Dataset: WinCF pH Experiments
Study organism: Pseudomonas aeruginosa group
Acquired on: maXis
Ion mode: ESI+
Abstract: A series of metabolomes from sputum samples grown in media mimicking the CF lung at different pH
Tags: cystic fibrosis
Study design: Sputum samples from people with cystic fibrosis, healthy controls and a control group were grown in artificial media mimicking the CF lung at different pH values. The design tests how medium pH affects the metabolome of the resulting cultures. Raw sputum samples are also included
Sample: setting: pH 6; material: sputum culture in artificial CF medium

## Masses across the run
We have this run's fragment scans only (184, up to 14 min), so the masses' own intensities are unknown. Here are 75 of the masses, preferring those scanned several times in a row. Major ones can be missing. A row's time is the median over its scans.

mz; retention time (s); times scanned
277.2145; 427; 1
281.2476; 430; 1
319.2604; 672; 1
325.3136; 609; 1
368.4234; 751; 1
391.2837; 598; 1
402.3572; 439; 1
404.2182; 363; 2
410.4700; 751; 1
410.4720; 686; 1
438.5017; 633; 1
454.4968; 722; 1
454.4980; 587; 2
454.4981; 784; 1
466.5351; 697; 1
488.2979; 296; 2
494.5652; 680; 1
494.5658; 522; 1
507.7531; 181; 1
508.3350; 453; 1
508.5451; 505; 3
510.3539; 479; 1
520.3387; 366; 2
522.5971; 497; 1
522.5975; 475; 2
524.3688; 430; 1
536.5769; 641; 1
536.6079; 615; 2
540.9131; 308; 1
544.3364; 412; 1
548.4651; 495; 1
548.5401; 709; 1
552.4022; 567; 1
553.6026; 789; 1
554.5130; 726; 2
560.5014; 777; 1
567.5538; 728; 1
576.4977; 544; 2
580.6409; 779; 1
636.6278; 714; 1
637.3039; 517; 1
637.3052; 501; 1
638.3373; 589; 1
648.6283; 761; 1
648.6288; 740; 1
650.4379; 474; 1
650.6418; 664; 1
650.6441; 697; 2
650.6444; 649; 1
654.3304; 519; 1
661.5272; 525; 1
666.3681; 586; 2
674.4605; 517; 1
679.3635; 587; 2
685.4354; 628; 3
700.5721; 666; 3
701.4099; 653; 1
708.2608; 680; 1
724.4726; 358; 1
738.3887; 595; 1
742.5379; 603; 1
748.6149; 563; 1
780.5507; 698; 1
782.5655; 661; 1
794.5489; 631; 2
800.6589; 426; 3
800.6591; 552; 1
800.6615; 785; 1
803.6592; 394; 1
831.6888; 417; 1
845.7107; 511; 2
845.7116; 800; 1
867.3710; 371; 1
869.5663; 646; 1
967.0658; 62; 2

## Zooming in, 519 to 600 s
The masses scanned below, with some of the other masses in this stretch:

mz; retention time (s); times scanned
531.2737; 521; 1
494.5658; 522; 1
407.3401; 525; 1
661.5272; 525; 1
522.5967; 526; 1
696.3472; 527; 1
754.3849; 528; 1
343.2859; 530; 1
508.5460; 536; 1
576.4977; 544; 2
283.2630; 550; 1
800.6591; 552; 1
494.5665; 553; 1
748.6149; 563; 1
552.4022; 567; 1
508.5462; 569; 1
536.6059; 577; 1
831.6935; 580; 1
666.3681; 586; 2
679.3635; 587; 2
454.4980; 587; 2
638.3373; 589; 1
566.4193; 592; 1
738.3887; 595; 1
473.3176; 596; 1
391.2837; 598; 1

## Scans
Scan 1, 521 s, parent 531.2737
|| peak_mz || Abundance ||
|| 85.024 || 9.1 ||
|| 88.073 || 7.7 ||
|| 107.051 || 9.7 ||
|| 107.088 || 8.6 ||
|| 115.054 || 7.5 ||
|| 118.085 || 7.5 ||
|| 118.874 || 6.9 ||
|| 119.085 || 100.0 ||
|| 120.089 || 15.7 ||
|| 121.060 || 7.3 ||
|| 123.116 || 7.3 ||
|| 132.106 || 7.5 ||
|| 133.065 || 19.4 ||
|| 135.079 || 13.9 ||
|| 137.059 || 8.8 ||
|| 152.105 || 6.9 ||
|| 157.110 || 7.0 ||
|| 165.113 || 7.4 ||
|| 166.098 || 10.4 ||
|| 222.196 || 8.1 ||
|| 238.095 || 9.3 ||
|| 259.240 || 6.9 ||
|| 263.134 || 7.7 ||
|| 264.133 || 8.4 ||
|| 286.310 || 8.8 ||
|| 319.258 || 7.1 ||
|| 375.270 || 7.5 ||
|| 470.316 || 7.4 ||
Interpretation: By mass alone: 123.116 C9H15+, 119.085 C9H11+, 115.054 C9H7+.

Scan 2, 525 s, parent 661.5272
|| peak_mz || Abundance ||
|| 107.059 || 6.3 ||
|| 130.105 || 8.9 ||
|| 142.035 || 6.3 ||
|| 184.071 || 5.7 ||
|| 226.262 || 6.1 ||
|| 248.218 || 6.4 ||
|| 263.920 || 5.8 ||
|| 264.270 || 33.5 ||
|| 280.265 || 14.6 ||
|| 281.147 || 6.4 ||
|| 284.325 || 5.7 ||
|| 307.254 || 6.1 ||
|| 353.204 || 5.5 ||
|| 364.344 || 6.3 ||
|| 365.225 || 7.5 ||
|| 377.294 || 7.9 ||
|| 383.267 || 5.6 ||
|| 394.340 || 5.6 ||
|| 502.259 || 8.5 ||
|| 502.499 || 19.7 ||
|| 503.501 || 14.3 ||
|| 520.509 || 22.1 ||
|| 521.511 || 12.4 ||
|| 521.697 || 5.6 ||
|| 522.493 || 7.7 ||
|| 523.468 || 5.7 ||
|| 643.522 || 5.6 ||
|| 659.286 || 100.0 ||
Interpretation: Neutral losses: C2H8NO4P to 520.509. Fragment formulas: 520.509 C34H66NO2+, 502.499 C34H64NO+, 377.294 C19H42N2O3P+, 264.270 C18H34N+. Best ion formula, uncertain: C36H74N2O6P+.

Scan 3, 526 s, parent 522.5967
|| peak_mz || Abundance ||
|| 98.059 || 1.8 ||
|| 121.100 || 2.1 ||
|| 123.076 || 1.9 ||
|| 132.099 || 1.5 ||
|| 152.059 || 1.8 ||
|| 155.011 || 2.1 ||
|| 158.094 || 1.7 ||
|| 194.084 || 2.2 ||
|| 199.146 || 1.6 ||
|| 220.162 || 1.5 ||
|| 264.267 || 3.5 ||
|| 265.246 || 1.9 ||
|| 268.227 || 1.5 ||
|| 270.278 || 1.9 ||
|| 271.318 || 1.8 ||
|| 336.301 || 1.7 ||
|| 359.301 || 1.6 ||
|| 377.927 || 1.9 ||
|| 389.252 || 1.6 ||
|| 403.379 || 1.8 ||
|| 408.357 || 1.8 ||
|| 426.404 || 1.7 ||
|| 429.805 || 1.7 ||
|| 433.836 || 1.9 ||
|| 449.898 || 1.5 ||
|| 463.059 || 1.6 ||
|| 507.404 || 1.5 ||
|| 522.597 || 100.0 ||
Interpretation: Best ion formula, uncertain: C36H76N+.

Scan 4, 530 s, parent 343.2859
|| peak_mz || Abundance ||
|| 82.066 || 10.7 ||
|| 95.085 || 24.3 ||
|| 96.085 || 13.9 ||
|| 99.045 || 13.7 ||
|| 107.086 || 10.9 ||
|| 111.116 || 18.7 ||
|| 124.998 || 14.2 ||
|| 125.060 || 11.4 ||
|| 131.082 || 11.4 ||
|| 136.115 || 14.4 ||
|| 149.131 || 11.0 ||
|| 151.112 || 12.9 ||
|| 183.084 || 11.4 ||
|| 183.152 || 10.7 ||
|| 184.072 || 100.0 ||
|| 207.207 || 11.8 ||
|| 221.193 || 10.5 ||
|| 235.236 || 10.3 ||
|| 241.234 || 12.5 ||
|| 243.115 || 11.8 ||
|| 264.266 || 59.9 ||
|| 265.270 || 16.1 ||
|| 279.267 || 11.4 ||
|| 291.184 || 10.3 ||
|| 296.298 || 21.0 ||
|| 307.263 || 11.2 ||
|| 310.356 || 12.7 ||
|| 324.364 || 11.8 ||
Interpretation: Neutral losses: 2 H2O to 307.263. By mass alone: 125.060 C7H9O2+, 111.116 C8H15+, 107.086 C8H11+, 95.085 C7H11+, 82.066 C5H8N+.

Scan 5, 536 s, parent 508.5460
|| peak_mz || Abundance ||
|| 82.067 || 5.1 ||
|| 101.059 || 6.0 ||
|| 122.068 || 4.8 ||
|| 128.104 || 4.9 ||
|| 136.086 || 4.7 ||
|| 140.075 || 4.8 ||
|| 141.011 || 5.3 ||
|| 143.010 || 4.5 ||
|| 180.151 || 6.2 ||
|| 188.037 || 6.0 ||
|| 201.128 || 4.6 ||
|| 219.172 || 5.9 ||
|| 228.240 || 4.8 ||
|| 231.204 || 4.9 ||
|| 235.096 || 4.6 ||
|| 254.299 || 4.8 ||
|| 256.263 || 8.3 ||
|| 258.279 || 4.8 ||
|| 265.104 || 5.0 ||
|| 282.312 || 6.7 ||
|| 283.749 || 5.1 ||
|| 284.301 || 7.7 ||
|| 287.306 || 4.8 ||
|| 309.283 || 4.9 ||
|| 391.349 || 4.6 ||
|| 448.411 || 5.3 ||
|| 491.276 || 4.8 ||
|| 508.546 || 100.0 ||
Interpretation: Best ion formula, uncertain: C34H70NO+. This scan alone may not settle the call.

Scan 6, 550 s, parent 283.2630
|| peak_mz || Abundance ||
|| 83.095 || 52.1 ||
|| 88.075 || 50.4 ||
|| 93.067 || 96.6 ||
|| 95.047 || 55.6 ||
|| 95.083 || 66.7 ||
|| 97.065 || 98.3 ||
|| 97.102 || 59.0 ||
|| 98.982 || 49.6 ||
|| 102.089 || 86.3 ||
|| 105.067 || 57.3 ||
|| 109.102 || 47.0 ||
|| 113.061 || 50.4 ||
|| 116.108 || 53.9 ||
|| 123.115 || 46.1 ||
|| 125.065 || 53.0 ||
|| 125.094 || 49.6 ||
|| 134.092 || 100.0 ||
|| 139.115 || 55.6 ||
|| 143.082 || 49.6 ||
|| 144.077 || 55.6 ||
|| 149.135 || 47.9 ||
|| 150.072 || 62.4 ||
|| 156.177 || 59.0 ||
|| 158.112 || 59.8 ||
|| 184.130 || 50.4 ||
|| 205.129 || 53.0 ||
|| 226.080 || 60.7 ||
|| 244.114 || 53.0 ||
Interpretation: Peaks explained: 109.102 C8H13+, 97.065 C6H9O+. Best ion formula, uncertain: C18H35O2+. Some main peaks are unassigned, so the spectrum may be mixed.

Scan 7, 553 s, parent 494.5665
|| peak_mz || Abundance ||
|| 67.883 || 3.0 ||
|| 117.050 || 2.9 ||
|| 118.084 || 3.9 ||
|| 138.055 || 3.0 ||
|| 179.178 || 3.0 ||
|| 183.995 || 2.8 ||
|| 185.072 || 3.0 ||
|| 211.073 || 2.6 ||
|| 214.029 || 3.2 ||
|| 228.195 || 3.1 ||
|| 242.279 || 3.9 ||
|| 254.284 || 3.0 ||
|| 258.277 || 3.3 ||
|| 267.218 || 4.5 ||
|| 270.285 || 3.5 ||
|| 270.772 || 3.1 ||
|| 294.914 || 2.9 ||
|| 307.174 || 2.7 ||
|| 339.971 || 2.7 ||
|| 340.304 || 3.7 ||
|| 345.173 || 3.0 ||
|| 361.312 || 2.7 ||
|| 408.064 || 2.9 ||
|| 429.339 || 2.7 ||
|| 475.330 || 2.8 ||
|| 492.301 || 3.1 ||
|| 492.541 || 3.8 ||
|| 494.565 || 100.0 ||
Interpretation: Best ion formula, uncertain: C34H72N+. This scan alone may not settle the call.

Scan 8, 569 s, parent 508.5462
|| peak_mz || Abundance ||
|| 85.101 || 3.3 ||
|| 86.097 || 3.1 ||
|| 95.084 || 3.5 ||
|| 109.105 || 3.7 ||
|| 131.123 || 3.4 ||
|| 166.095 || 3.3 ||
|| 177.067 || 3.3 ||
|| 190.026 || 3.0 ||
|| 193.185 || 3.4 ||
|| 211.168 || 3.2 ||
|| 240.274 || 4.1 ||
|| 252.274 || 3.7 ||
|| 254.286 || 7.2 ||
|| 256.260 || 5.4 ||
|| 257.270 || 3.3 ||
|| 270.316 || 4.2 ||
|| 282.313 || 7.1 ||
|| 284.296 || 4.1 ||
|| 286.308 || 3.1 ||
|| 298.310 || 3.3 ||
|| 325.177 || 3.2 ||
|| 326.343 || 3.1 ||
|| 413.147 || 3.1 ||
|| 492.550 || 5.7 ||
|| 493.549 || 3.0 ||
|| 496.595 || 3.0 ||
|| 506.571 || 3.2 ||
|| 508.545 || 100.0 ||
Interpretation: Best ion formula, uncertain: C34H70NO+. This scan alone may not settle the call.

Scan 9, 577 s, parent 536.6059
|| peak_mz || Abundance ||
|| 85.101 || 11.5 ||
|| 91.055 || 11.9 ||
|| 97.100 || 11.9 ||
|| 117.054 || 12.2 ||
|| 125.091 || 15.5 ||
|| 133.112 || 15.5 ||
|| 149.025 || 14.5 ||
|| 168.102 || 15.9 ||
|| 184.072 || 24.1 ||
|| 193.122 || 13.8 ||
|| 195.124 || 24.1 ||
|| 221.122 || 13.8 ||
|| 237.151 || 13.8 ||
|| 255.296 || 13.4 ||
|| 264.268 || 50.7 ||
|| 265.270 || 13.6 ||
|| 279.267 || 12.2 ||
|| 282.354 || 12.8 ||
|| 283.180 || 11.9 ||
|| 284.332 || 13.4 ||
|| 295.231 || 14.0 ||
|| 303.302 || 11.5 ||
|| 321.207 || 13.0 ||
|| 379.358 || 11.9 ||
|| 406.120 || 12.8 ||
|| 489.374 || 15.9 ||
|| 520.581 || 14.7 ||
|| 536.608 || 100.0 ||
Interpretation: By mass alone: 117.054 C5H9O3+, 97.100 C7H13+, 91.055 C7H7+, 85.101 C6H13+. Commonly read as 91.055 (benzyl or tropylium), though other structures fit.

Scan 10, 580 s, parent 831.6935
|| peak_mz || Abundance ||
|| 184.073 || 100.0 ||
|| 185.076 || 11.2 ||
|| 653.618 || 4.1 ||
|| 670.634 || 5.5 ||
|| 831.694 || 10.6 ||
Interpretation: C47H96N2O7P+; most likely C47H95N2O7P as [M+H]+. No structure assigned.

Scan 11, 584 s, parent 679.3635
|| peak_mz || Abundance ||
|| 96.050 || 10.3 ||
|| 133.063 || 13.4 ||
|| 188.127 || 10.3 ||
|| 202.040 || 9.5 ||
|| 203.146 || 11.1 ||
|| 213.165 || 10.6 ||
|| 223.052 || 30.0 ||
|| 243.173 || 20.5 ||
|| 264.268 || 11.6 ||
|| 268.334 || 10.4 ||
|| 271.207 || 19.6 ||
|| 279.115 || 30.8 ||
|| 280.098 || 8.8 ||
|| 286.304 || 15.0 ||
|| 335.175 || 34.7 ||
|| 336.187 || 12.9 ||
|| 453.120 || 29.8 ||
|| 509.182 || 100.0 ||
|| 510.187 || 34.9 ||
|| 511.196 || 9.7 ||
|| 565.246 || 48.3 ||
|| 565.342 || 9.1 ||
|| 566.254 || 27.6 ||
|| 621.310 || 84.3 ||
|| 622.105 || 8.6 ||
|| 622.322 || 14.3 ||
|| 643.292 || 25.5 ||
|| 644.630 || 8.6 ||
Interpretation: Best ion formula, uncertain: C35H57N2O7P2+. This ion alone may not settle the call.

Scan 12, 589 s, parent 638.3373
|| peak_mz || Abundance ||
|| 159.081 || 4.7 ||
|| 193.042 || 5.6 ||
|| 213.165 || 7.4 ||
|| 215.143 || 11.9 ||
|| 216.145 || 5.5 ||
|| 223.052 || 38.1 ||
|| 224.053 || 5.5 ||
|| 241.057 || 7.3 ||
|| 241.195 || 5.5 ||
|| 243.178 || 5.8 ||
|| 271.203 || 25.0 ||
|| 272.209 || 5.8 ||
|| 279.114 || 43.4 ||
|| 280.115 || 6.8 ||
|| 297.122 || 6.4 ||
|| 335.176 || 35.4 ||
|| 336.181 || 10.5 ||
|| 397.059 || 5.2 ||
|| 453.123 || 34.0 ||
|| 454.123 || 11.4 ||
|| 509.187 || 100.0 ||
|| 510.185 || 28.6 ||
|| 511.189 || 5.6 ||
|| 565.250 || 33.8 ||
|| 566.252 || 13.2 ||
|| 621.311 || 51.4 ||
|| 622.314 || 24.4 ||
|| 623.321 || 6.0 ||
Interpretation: Neutral losses: NH3 to 621.311. Tentatively CC(C)(C)c1ccc(OP2OCC3(CO2)COP(=O)(Oc2ccc(C(C)(C)C)cc2C(C)(C)C)OC3)c(C(C)(C)C)c1 (C33H50O7P2, [M+NH4]+).
Candidates for C33H50O7P2 [M+NH4]+, with the chance of each: 0.53 CC(C)(C)c1ccc(OP2OCC3(CO2)COP(=O)(Oc2ccc(C(C)(C)C)cc2C(C)(C)C)OC3)c(C(C)(C)C)c1 | 0.47 other

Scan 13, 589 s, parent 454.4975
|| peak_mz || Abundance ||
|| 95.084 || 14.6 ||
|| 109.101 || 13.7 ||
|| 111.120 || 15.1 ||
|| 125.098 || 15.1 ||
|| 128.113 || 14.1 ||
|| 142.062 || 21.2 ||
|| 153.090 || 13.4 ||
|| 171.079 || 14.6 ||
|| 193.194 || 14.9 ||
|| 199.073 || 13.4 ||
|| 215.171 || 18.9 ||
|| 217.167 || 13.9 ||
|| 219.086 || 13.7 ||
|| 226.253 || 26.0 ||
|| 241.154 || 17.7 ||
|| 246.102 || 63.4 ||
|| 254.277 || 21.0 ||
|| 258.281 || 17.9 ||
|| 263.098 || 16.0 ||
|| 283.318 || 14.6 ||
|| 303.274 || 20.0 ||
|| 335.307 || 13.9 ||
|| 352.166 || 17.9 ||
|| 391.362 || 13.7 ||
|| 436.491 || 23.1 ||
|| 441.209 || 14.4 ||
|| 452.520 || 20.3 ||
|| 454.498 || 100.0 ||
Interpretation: Assigned ions: 226.253 C15H32N+, 193.194 C14H25+. Best ion formula, uncertain: C30H64NO+. Some main peaks are unassigned, so the spectrum may be mixed.

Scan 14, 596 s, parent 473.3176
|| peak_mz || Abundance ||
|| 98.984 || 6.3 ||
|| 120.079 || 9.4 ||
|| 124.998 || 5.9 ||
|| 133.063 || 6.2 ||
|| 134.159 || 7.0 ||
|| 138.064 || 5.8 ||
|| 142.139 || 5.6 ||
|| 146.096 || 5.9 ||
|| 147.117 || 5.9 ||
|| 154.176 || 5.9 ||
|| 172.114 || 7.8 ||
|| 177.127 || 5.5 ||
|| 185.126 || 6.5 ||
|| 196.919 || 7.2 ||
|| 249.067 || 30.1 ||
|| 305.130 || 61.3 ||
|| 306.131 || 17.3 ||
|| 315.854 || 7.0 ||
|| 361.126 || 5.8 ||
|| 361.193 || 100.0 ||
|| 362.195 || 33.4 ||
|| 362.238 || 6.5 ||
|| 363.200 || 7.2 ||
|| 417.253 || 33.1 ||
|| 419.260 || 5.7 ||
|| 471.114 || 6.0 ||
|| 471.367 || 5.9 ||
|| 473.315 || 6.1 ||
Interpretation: Neutral losses: C4H8 to 417.253. Peaks explained: 417.253 C25H38O3P+, 361.193 C21H30O3P+, 305.130 C17H22O3P+, 249.067 C13H14O3P+. C29H46O3P+; most likely C29H45O3P as [M+H]+. No structure assigned.
Candidates for C29H45O3P [M+H]+, with the chance of each: 0.25 CC(C)(C)c1ccc(OP(C)(=O)Oc2ccc(C(C)(C)C)cc2C(C)(C)C)c(C(C)(C)C)c1 | 0.14 bis(2,4-ditert-butylphenyl) methyl phosphite, COP(Oc1ccc(C(C)(C)C)cc1C(C)(C)C)Oc1ccc(C(C)(C)C)cc1C(C)(C)C | 0.11 Cc1cc(C(C)(C)C)c(OP(O)Oc2ccc(C(C)(C)C)cc2C(C)(C)C)c(C(C)(C)C)c1 | 0.50 other

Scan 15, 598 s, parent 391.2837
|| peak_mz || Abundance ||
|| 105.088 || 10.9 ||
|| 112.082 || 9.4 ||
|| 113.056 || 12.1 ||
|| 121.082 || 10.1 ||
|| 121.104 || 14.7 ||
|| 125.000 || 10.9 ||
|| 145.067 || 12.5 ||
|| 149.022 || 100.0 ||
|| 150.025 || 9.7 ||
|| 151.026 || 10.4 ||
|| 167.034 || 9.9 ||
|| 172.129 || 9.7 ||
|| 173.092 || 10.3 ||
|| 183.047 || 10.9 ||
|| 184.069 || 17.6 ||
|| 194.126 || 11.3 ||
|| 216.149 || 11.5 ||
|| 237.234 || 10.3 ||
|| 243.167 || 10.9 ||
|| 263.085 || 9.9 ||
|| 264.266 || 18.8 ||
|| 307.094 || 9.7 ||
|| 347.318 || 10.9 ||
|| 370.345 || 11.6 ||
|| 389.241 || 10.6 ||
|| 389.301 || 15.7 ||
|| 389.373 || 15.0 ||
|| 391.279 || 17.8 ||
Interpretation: Peaks explained: 167.034 C8H7O4+, 149.022 C8H5O3+. Best ion formula, uncertain: C24H39O4+. Some main peaks are unassigned, so the spectrum may be mixed.

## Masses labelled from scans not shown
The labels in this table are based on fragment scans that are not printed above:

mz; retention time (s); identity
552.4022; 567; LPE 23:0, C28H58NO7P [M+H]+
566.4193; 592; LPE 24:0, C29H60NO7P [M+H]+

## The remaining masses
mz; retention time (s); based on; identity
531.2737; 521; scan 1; unknown
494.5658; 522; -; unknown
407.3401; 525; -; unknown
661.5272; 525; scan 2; tentatively C36H74N2O6P+
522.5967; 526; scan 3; tentatively C36H76N+
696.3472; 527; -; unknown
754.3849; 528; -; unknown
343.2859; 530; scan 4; unknown
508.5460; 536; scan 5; tentatively C34H70NO+
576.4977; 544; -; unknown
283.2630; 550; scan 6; tentatively C18H35O2+ (the spectrum may be mixed)
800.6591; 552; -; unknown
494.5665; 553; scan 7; tentatively C34H72N+
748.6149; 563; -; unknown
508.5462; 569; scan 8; tentatively C34H70NO+
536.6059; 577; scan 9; unknown
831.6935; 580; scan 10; probably C47H95N2O7P [M+H]+
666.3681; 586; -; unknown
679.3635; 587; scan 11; tentatively C35H57N2O7P2+
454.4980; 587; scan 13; tentatively C30H64NO+ (the spectrum may be mixed)
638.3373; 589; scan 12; tentatively CC(C)(C)c1ccc(OP2OCC3(CO2)COP(=O)(Oc2ccc(C(C)(C)C)cc2C(C)(C)C)OC3)c(C(C)(C)C)c1, C33H50O7P2 [M+NH4]+, usually a lab contaminant
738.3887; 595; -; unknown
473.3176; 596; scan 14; probably C29H45O3P [M+H]+
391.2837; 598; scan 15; tentatively C24H39O4+ (the spectrum may be mixed)